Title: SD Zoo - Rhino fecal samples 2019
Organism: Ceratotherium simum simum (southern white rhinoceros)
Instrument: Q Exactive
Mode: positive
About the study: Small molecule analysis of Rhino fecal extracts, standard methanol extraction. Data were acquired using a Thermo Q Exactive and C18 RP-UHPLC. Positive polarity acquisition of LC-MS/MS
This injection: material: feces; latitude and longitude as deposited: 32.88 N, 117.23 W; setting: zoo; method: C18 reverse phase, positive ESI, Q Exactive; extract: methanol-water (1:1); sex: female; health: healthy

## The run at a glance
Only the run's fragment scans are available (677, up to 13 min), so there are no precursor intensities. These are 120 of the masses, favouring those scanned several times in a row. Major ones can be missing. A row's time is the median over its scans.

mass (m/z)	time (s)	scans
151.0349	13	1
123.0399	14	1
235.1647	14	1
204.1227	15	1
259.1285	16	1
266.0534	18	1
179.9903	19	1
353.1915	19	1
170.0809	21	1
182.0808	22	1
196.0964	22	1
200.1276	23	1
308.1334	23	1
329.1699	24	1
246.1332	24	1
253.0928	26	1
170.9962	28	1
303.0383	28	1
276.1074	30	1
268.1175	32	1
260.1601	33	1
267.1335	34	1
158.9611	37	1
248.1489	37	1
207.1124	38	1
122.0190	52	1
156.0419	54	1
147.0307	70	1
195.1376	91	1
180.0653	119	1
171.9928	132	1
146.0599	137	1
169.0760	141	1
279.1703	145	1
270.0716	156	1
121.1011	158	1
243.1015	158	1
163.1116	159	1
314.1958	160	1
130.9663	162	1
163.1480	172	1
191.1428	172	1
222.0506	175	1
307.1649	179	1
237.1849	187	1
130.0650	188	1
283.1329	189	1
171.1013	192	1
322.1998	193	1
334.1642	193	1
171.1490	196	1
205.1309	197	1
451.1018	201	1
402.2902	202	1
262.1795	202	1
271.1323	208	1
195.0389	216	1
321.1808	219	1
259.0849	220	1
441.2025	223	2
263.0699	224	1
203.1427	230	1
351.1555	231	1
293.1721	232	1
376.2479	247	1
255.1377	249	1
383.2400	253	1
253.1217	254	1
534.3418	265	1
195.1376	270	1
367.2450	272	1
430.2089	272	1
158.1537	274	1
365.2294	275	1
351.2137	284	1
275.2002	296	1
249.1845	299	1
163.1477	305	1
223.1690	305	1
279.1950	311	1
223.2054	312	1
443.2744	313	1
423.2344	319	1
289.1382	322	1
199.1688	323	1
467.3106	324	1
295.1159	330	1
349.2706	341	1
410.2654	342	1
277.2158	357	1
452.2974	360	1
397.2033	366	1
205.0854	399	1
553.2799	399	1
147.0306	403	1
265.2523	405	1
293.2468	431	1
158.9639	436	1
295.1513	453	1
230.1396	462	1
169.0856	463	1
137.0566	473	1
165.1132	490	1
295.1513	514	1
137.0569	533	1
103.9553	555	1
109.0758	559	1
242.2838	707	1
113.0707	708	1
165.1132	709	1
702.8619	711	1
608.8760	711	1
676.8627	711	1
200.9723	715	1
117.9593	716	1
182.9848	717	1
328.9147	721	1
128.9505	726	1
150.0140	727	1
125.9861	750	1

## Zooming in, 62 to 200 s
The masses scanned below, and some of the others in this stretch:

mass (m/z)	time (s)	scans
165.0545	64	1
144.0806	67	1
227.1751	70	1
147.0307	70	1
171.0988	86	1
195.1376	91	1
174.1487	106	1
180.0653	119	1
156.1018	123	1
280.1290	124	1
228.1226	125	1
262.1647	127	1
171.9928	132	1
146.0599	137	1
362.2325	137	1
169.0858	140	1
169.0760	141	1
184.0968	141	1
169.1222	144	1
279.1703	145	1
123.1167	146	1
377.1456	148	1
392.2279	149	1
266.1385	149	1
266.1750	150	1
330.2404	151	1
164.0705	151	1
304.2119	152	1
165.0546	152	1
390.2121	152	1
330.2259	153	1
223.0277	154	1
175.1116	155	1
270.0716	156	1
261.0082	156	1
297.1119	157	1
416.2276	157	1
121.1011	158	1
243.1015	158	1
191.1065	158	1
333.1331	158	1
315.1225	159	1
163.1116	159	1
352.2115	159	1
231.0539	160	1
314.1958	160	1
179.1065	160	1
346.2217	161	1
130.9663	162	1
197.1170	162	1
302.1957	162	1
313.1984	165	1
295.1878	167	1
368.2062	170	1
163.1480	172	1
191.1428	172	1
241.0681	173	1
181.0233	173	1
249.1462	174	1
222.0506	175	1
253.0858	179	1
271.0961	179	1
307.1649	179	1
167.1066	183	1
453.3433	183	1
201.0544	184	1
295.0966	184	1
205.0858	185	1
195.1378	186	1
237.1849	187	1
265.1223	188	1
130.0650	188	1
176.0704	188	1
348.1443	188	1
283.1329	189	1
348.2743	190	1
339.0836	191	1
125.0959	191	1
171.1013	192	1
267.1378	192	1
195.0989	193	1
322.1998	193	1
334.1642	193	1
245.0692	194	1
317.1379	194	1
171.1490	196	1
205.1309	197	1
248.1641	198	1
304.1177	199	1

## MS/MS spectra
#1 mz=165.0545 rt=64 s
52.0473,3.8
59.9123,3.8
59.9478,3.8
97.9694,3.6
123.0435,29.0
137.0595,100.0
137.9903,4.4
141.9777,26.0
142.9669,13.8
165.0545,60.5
Ion formula C9H9O3+; adduct and structure open. Estimated probability 0.97.
Peak formulas, by exact mass: 123.0435 = C7H7O2+ loss of C2H2O; 137.0595 = C8H9O2+ loss of CO; 165.0545 = C9H9O3+ precursor

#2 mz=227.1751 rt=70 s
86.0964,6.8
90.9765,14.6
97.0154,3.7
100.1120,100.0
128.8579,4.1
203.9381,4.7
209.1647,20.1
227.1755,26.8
Ion formula C12H23N2O2+; adduct and structure open. Estimated probability 1.00.
Peak formulas, by exact mass: 86.0964 = C5H12N+; 100.1120 = C6H14N+; 209.1647 = C12H21N2O+ loss of H2O; 227.1755 = C12H23N2O2+ precursor

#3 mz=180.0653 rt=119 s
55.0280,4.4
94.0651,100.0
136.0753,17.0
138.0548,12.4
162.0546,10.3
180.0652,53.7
Best structure, with high confidence: 4-Acetamidobenzoic acid, CC(=O)Nc1ccc(C(=O)O)cc1 (C9H9NO3, [M+H]+). Estimated probability 0.91. Class: Benzene and substituted derivatives.
Possible structures for C9H9NO3 [M+H]+ (probability): 4-Acetamidobenzoic acid, CC(=O)Nc1ccc(C(=O)O)cc1: 91%; not listed: 9%
Peak formulas, by exact mass: 94.0651 = C6H8N+ loss of C3H2O3; 136.0753 = C8H10NO+ loss of CO2; 138.0548 = C7H8NO2+ loss of C2H2O; 162.0546 = C9H8NO2+ loss of H2O; 180.0652 = C9H10NO3+ precursor

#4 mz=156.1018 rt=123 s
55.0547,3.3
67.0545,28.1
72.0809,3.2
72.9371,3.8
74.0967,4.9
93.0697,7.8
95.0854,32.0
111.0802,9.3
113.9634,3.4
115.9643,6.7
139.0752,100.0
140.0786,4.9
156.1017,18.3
Ion formula C8H14NO2+; adduct and structure open. Estimated probability 0.99.
Peak formulas, by exact mass: 67.0545 = C5H7+ loss of C3H7NO2; 74.0967 = C4H12N+ loss of C4H2O2; 93.0697 = C7H9+ loss of CH5NO2; 95.0854 = C7H11+ loss of CH3NO2; 111.0802 = C7H11O+ loss of CH3NO; 139.0752 = C8H11O2+ loss of NH3; 156.1017 = C8H14NO2+ precursor

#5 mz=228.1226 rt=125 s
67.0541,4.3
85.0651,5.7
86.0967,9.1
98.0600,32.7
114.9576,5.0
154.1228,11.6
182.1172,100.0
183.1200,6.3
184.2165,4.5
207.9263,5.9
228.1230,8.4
Likely formula C11H17NO4 ([M+H]+, ion C11H18NO4+). Estimated probability 0.88. Class: Carboxylic acids and derivatives.
Peak formulas, by exact mass: 67.0541 = C5H7+; 85.0651 = C5H9O+; 86.0967 = C5H12N+; 98.0600 = C5H8NO+; 154.1228 = C9H16NO+ loss of C2H2O3; 182.1172 = C10H16NO2+ loss of CH2O2; 228.1230 = C11H18NO4+ precursor

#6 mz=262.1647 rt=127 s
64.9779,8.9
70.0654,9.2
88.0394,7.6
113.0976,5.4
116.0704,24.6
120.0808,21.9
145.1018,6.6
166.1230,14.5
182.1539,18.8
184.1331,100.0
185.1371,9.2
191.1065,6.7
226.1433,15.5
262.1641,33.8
Likely formula C12H23NO5 ([M+H]+, ion C12H24NO5+). Estimated probability 0.98.
Peak formulas, by exact mass: 70.0654 = C4H8N+; 88.0394 = C3H6NO2+; 116.0704 = C5H10NO2+; 120.0808 = C8H10N+; 145.1018 = C11H13+; 166.1230 = C10H16NO+; 182.1539 = C11H20NO+ loss of CH4O4; 184.1331 = C10H18NO2+ loss of C2H6O3; 191.1065 = C12H15O2+; 226.1433 = C12H20NO3+ loss of 2 H2O; 262.1641 = C12H24NO5+ precursor

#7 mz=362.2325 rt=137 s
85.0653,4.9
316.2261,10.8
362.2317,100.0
Ion formula probably C21H32NO4+. This scan alone may not settle the call. Estimated probability 0.74.
Peak formulas, by exact mass: 85.0653 = C5H9O+; 316.2261 = C20H30NO2+ loss of CH2O2; 362.2317 = C21H32NO4+ precursor

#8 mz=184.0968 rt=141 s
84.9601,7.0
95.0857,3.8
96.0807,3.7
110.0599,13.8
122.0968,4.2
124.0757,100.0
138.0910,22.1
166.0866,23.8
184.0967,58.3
Likely formula C9H13NO3 ([M+H]+, ion C9H14NO3+). Estimated probability 0.92.
Possible structures for C9H13NO3 [M+H]+ (probability): CC1(C)OC(=O)C2C(=O)NCCC21: 7%; O=C(O)CC12CCCN1C(=O)CC2 (in silico): 4%; not listed: 89%
Peak formulas, by exact mass: 110.0599 = C6H8NO+ loss of C3H6O2; 122.0968 = C8H12N+ loss of CH2O3; 124.0757 = C7H10NO+ loss of C2H4O2; 138.0910 = C8H12NO+ loss of CH2O2; 166.0866 = C9H12NO2+ loss of H2O; 184.0967 = C9H14NO3+ precursor

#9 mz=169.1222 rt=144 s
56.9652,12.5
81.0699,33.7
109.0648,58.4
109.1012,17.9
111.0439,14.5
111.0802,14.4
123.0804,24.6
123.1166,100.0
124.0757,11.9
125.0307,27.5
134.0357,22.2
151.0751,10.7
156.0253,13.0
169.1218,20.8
Likely formula C10H16O2 ([M+H]+, ion C10H17O2+). Estimated probability 0.98.
Possible structures for C10H16O2 [M+H]+ (probability): Geranic acid, CC(C)=CCCC(C)=CC(=O)O: 16%; 6-hydroxy-2,3,4,4-tetramethylcyclohex-2-en-1-one, CC1=C(C)C(C)(C)CC(O)C1=O: 3%; not listed: 81%
Peak formulas, by exact mass: 81.0699 = C6H9+ loss of C4H8O2; 109.0648 = C7H9O+ loss of C3H8O; 109.1012 = C8H13+ loss of C2H4O2; 111.0439 = C6H7O2+ loss of C4H10; 111.0802 = C7H11O+ loss of C3H6O; 123.0804 = C8H11O+ loss of C2H6O; 123.1166 = C9H15+ loss of CH2O2; 169.1218 = C10H17O2+ precursor

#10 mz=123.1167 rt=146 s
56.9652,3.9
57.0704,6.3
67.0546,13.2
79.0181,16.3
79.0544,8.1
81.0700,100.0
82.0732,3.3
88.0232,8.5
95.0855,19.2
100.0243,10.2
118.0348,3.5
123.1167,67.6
Ion formula C9H15+; adduct and structure open. Estimated probability 1.00.
Peak formulas, by exact mass: 57.0704 = C4H9+ loss of C5H6; 67.0546 = C5H7+ loss of C4H8; 79.0544 = C6H7+ loss of C3H8; 81.0700 = C6H9+ loss of C3H6; 95.0855 = C7H11+ loss of C2H4; 123.1167 = C9H15+ precursor

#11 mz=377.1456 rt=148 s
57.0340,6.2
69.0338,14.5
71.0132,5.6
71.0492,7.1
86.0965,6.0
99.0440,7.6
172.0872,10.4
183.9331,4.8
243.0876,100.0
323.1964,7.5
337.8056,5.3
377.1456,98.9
Tentative: Riboflavin (C17H20N4O6, [M+H]+), Cc1cc2nc3c(=O)[nH]c(=O)nc-3n(CC(O)C(O)C(O)CO)c2cc1C, or a close isomer. Compound class: Organoheterocyclic compounds > Pteridines and derivatives.
Peak formulas, by exact mass: 57.0340 = C3H5O+; 69.0338 = C4H5O+; 71.0132 = C3H3O2+; 71.0492 = C4H7O+; 99.0440 = C5H7O2+; 172.0872 = C10H10N3+; 243.0876 = C12H11N4O2+; 377.1456 = C17H21N4O6+ precursor

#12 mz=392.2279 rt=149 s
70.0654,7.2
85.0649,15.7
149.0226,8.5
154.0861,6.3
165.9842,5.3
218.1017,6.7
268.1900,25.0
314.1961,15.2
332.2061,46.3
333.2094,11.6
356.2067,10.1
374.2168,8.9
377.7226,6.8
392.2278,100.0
Ion formula C18H34NO8+; adduct and structure open. Estimated probability 0.95.
Peak formulas, by exact mass: 70.0654 = C4H8N+; 85.0649 = C5H9O+; 149.0226 = C8H5O3+; 154.0861 = C8H12NO2+; 218.1017 = C9H16NO5+; 268.1900 = C15H26NO3+; 314.1961 = C16H28NO5+ loss of C2H6O3; 332.2061 = C16H30NO6+ loss of C2H4O2; 356.2067 = C18H30NO6+ loss of 2 H2O; 374.2168 = C18H32NO7+ loss of H2O; 392.2278 = C18H34NO8+ precursor

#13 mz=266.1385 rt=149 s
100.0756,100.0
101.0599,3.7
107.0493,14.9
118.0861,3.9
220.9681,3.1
Ion formula C14H20NO4+; adduct and structure open. Estimated probability 1.00.
Peak formulas, by exact mass: 100.0756 = C5H10NO+; 107.0493 = C7H7O+

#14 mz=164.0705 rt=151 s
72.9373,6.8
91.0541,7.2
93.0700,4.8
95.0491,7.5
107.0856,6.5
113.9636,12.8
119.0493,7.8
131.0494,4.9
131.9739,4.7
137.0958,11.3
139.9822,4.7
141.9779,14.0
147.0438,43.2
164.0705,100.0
Ion formula C9H10NO2+; adduct and structure open. Estimated probability 1.00.
Possible structures (probability): Tyrosine, NC(Cc1ccc(O)cc1)C(=O)O as [M+H-H2O]+: 21%; 3-(4-hydroxyphenyl)prop-2-enamide, NC(=O)C=Cc1ccc(O)cc1 as [M+H]+: 6%; not listed: 73%
Peak formulas, by exact mass: 91.0541 = C7H7+ loss of C2H3NO2; 93.0700 = C7H9+ loss of C2HNO2; 95.0491 = C6H7O+ loss of C3H3NO; 119.0493 = C8H7O+ loss of CH3NO; 147.0438 = C9H7O2+ loss of NH3; 164.0705 = C9H10NO2+ precursor

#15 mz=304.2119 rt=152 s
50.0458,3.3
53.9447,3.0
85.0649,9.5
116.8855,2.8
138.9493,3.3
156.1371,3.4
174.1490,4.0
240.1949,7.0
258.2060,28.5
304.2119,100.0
Likely formula C15H29NO5 ([M+H]+, ion C15H30NO5+). Estimated probability 0.96.
Peak formulas, by exact mass: 85.0649 = C5H9O+; 174.1490 = C9H20NO2+; 240.1949 = C14H26NO2+ loss of CH2O2 + H2O; 258.2060 = C14H28NO3+ loss of CH2O2; 304.2119 = C15H30NO5+ precursor

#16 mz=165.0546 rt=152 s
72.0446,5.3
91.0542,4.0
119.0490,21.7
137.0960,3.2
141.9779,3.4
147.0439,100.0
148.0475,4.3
Ion formula C9H9O3+; adduct and structure open. Estimated probability 1.00. Class: Cinnamic acids and derivatives.
Peak formulas, by exact mass: 119.0490 = C8H7O+ loss of CH2O2; 147.0439 = C9H7O2+ loss of H2O

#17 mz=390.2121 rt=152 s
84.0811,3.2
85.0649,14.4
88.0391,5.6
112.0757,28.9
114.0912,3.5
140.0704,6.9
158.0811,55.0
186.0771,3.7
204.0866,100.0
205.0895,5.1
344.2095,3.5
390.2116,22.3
Ion formula C18H32NO8+; adduct and structure open. Estimated probability 0.99. Class: Carboxylic acids and derivatives.
Peak formulas, by exact mass: 85.0649 = C5H9O+; 88.0391 = C3H6NO2+; 112.0757 = C6H10NO+; 140.0704 = C7H10NO2+; 158.0811 = C7H12NO3+; 204.0866 = C8H14NO5+; 390.2116 = C18H32NO8+ precursor

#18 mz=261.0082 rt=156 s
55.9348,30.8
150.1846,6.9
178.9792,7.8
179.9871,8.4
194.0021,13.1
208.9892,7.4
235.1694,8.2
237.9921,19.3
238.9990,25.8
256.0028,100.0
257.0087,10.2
Reads as iron adduct ion (FeC11H11NO3+). Estimated probability 0.62.

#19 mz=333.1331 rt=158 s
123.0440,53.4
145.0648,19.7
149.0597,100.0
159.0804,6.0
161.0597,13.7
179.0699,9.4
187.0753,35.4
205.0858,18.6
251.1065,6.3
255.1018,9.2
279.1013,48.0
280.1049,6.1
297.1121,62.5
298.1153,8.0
Ion formula C18H21O6+; adduct and structure open. Estimated probability 1.00.
Peak formulas, by exact mass: 123.0440 = C7H7O2+; 145.0648 = C10H9O+; 149.0597 = C9H9O2+; 159.0804 = C11H11O+; 161.0597 = C10H9O2+; 179.0699 = C10H11O3+; 187.0753 = C12H11O2+; 205.0858 = C12H13O3+; 251.1065 = C17H15O2+; 255.1018 = C16H15O3+ loss of C2H6O3; 279.1013 = C18H15O3+ loss of 3 H2O; 297.1121 = C18H17O4+ loss of 2 H2O

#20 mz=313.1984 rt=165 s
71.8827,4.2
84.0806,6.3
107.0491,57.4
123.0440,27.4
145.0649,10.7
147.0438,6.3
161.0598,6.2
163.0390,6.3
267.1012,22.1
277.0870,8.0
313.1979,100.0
Fragments with one fitting formula: 107.0491 C7H7O+, 84.0806 C5H10N+. No formula scored well. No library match.

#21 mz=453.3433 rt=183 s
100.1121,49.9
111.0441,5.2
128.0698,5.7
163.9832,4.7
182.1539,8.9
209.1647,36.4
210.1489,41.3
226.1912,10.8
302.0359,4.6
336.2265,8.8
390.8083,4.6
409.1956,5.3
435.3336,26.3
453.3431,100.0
Ion formula C24H45N4O4+; adduct and structure open. Estimated probability 1.00. Class: Lactams.
Peak formulas, by exact mass: 100.1121 = C6H14N+; 111.0441 = C6H7O2+; 128.0698 = C6H10NO2+; 182.1539 = C11H20NO+; 209.1647 = C12H21N2O+; 210.1489 = C12H20NO2+; 226.1912 = C12H24N3O+; 435.3336 = C24H43N4O3+ loss of H2O; 453.3431 = C24H45N4O4+ precursor

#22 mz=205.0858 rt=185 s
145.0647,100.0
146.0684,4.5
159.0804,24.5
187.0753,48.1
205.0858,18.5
Ion formula C12H13O3+; adduct and structure open. Estimated probability 1.00.
Peak formulas, by exact mass: 145.0647 = C10H9O+ loss of C2H4O2; 159.0804 = C11H11O+ loss of CH2O2; 187.0753 = C12H11O2+ loss of H2O; 205.0858 = C12H13O3+ precursor

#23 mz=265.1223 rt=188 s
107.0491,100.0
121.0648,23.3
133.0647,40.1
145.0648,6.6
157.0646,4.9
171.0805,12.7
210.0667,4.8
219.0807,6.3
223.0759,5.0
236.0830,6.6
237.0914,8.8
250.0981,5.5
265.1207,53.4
Ion formula C18H17O2+; adduct and structure open. Estimated probability 1.00.
Peak formulas, by exact mass: 107.0491 = C7H7O+; 121.0648 = C8H9O+; 133.0647 = C9H9O+; 145.0648 = C10H9O+; 157.0646 = C11H9O+; 171.0805 = C12H11O+ loss of C6H6O; 219.0807 = C16H11O+ loss of C2H6O; 223.0759 = C15H11O2+ loss of C3H6; 237.0914 = C16H13O2+ loss of C2H4; 265.1207 = C18H17O2+ precursor

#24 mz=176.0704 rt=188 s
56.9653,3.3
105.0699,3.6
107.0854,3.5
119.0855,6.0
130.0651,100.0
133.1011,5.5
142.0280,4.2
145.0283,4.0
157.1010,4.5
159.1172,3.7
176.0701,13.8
Likely Indole-3-acetic acid, O=C(O)Cc1c[nH]c2ccccc12 (C10H9NO2, [M+H]+). Estimated probability 0.73. Class: Indoles and derivatives.
Possible structures for C10H9NO2 [M+H]+ (probability): Indole-3-acetic acid, O=C(O)Cc1c[nH]c2ccccc12: 73%; not listed: 27%
Peak formulas, by exact mass: 130.0651 = C9H8N+ indolylmethyl (quinolinium); 145.0283 = C9H5O2+ loss of CH5N; 176.0701 = C10H10NO2+ precursor

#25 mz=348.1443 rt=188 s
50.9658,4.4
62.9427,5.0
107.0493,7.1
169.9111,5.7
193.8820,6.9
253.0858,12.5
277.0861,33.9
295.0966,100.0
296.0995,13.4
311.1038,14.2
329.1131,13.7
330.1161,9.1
Likely formula C18H18O6 ([M+NH4]+, ion C18H22NO6+). Estimated probability 0.84.
Possible structures for C18H18O6 [M+NH4]+ (probability): O=C(O)CCc1ccc(O)c(-c2cc(CCC(=O)O)ccc2O)c1: 12%; not listed: 88%
Peak formulas, by exact mass: 107.0493 = C7H7O+; 253.0858 = C16H13O3+; 277.0861 = C18H13O3+; 295.0966 = C18H15O4+ loss of 2 H2O + NH3

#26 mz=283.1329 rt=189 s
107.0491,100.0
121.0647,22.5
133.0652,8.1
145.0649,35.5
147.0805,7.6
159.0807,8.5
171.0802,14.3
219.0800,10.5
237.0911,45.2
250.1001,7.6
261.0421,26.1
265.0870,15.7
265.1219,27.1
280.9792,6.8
Likely formula C18H18O3 ([M+H]+, ion C18H19O3+). Estimated probability 0.76.
Possible structures for C18H18O3 [M+H]+ (probability): Oc1ccc(C2Cc3ccc(O)cc3C3COCC23)cc1: 6%; Oc1ccc(C2Oc3ccc(O)cc3C3CCCC32)cc1: 5%; not listed: 89%
Peak formulas, by exact mass: 107.0491 = C7H7O+; 121.0647 = C8H9O+; 133.0652 = C9H9O+; 145.0649 = C10H9O+; 147.0805 = C10H11O+; 159.0807 = C11H11O+; 171.0802 = C12H11O+; 219.0800 = C16H11O+; 237.0911 = C16H13O2+ loss of C2H6O; 265.1219 = C18H17O2+ loss of H2O

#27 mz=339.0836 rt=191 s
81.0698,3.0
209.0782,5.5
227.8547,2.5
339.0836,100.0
Ion formula probably C17H16NaO6+. This scan alone may not settle the call.

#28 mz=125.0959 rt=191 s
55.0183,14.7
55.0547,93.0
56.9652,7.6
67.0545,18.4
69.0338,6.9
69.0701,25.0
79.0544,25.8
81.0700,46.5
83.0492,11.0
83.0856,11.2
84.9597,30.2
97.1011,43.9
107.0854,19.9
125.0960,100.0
Likely formula C8H12O ([M+H]+, ion C8H13O+). Estimated probability 0.79.
Peak formulas, by exact mass: 55.0183 = C3H3O+ loss of C5H10; 55.0547 = C4H7+ loss of C4H6O; 67.0545 = C5H7+ loss of C3H6O; 69.0338 = C4H5O+ loss of C4H8; 69.0701 = C5H9+ loss of C3H4O; 79.0544 = C6H7+ loss of C2H6O; 81.0700 = C6H9+ loss of C2H4O; 83.0492 = C5H7O+ loss of C3H6; 83.0856 = C6H11+ loss of C2H2O; 97.1011 = C7H13+ loss of CO; 107.0854 = C8H11+ loss of H2O; 125.0960 = C8H13O+ precursor

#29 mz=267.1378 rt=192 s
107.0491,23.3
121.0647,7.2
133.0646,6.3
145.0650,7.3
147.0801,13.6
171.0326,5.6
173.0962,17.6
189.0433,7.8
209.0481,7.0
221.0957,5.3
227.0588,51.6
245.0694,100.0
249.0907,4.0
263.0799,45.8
Ion formula C18H19O2+; adduct and structure open. This scan alone may not settle the call. Much of the strong signal is not assigned to this ion.

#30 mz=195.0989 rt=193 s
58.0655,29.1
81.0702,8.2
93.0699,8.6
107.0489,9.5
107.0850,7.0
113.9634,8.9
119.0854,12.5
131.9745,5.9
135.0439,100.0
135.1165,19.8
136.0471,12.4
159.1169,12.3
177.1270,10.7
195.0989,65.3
Ion formula probably C9H16NaO3+. The call may need more than this one scan.

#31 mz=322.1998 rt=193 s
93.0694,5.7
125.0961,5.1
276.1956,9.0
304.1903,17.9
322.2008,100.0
Ion formula probably C18H28NO4+. This scan alone may not settle the call. Estimated probability 0.79.
Possible structures for C18H27NO4 [M+H]+ (probability): Croomine, CC1CC(C2CCC3N2CCCCC32CC(C)C(=O)O2)OC1=O: 8%; C=C(CCCCCCN1C(=O)C2CCC(C)CC2C1=O)C(=O)O: 3%; not listed: 89%
Peak formulas, by exact mass: 93.0694 = C7H9+; 125.0961 = C8H13O+; 276.1956 = C17H26NO2+ loss of CH2O2; 304.1903 = C18H26NO3+ loss of H2O; 322.2008 = C18H28NO4+ precursor

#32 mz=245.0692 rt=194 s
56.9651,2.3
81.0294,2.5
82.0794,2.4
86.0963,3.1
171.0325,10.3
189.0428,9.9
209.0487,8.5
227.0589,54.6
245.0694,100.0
Reads as metal adduct ion. Estimated probability 0.92.

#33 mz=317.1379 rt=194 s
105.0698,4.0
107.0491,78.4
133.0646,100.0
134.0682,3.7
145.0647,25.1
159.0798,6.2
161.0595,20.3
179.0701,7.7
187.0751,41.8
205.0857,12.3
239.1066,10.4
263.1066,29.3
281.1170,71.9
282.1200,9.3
Likely formula C18H20O5 ([M+H]+, ion C18H21O5+). Estimated probability 0.98.
Peak formulas, by exact mass: 105.0698 = C8H9+; 107.0491 = C7H7O+; 133.0646 = C9H9O+; 145.0647 = C10H9O+; 159.0798 = C11H11O+; 161.0595 = C10H9O2+; 179.0701 = C10H11O3+; 187.0751 = C12H11O2+; 205.0857 = C12H13O3+; 239.1066 = C16H15O2+ loss of C2H6O3; 263.1066 = C18H15O2+ loss of 3 H2O; 281.1170 = C18H17O3+ loss of 2 H2O

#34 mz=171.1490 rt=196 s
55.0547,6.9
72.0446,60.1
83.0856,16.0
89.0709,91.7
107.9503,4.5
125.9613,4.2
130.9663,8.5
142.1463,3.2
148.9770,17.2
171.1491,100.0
Likely formula C9H18N2O ([M+H]+, ion C9H19N2O+). Estimated probability 0.89.
Possible structures for C9H18N2O [M+H]+ (probability): 3-Cyclohexyl-1,1-dimethylurea, CN(C)C(=O)NC1CCCCC1: 28%; not listed: 72%
Peak formulas, by exact mass: 55.0547 = C4H7+; 72.0446 = C3H6NO+ loss of C6H13N; 83.0856 = C6H11+ loss of C3H8N2O; 89.0709 = C3H9N2O+ loss of C6H10; 171.1491 = C9H19N2O+ precursor

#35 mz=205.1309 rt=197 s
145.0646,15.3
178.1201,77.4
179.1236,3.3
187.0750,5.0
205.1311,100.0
Ion formula probably C10H18N2NaO+. Estimated probability 0.83.
Peak formulas, by exact mass: 178.1201 = C9H17NNaO+ loss of HCN; 205.1311 = C10H18N2NaO+ precursor

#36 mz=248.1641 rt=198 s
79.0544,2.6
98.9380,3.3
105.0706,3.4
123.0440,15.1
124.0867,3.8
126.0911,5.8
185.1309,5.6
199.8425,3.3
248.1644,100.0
Ion formula C15H22NO2+; adduct and structure open. Estimated probability 0.95.
Possible structures for C15H21NO2 [M+H]+ (probability): CCCN1CCCC2c3cc(O)ccc3OCC21: 11%; not listed: 89%
Peak formulas, by exact mass: 79.0544 = C6H7+; 105.0706 = C8H9+; 123.0440 = C7H7O2+; 126.0911 = C7H12NO+; 248.1644 = C15H22NO2+ precursor

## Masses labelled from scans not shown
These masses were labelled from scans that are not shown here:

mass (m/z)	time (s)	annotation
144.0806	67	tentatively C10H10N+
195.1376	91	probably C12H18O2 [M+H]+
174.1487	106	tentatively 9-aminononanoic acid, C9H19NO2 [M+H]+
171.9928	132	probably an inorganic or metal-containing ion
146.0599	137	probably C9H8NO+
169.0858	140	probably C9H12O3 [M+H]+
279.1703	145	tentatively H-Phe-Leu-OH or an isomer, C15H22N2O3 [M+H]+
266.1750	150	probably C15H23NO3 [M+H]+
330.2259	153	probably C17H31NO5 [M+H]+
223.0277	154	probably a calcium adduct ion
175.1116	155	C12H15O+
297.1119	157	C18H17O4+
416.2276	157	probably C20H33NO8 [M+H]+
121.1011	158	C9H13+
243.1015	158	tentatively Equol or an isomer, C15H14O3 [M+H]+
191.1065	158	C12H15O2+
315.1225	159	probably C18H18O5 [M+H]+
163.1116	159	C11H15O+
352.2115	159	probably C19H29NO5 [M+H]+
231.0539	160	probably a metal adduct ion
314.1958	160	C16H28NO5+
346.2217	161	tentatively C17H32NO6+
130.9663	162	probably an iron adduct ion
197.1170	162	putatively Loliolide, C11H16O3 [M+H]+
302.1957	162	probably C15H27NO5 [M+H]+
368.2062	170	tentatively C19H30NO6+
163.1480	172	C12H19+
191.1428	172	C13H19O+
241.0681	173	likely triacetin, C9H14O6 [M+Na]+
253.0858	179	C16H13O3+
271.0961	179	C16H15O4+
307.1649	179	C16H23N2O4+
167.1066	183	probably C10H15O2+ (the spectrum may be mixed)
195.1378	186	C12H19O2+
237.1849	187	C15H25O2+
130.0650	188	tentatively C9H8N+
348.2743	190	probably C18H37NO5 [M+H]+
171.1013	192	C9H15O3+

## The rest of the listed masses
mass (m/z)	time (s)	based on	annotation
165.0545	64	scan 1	C9H9O3+
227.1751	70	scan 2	C12H23N2O2+
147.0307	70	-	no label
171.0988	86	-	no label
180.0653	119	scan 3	4-Acetamidobenzoic acid, C9H9NO3 [M+H]+
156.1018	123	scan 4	C8H14NO2+
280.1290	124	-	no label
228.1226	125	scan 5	probably C11H17NO4 [M+H]+
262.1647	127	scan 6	probably C12H23NO5 [M+H]+
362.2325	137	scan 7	tentatively C21H32NO4+
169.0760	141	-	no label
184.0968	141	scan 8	probably C9H13NO3 [M+H]+
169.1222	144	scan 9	probably C10H16O2 [M+H]+
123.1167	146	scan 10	C9H15+
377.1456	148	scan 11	tentatively Riboflavin or an isomer, C17H20N4O6 [M+H]+
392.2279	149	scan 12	C18H34NO8+
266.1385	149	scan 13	C14H20NO4+
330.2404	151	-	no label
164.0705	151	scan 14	C9H10NO2+
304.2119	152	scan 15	probably C15H29NO5 [M+H]+
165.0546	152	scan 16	C9H9O3+
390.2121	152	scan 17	C18H32NO8+
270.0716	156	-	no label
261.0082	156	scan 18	probably an iron adduct ion
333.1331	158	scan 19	C18H21O6+
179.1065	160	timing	probably [M+H-H2O]+ of the molecule that gives 197.1170 (putatively Loliolide)
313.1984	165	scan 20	no label
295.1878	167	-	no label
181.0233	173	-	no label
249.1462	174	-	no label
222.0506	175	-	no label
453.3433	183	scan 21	C24H45N4O4+
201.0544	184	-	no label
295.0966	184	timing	probably [M+H-2H2O]+ of the molecule that gives 348.1443 (C18H18O6)
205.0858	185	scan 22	C12H13O3+
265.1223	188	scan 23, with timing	probably [M+H-H2O]+ of the molecule that gives 283.1329 (C18H18O3)
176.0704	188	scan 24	likely Indole-3-acetic acid, C10H9NO2 [M+H]+
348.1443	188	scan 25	probably C18H18O6 [M+NH4]+
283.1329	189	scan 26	probably C18H18O3 [M+H]+
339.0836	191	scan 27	tentatively C17H16NaO6+
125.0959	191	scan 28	probably C8H12O [M+H]+
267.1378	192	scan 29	probably C18H19O2+ (the spectrum may be mixed)
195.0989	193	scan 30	tentatively C9H16NaO3+
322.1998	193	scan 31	tentatively C18H28NO4+
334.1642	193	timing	probably [M+NH4]+ of the molecule that gives 317.1379 (C18H20O5)
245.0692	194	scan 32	probably a metal adduct ion
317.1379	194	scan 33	probably C18H20O5 [M+H]+
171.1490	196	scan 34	probably C9H18N2O [M+H]+
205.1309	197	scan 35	tentatively C10H18N2NaO+
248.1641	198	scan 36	C15H22NO2+
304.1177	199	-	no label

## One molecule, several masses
- At 162 s, 2 masses probably come from one molecule, putatively Loliolide (C11H16O3): 197.1170 [M+H]+ and 179.1065 [M+H-H2O]+.
- At 188 s, 2 masses probably come from one molecule, C18H18O6: 348.1443 [M+NH4]+ and 295.0966 [M+H-2H2O]+.
- At 189 s, 2 masses probably come from one molecule, C18H18O3: 283.1329 [M+H]+ and 265.1223 [M+H-H2O]+.
- At 194 s, 2 masses probably come from one molecule, C18H20O5: 317.1379 [M+H]+ and 334.1642 [M+NH4]+.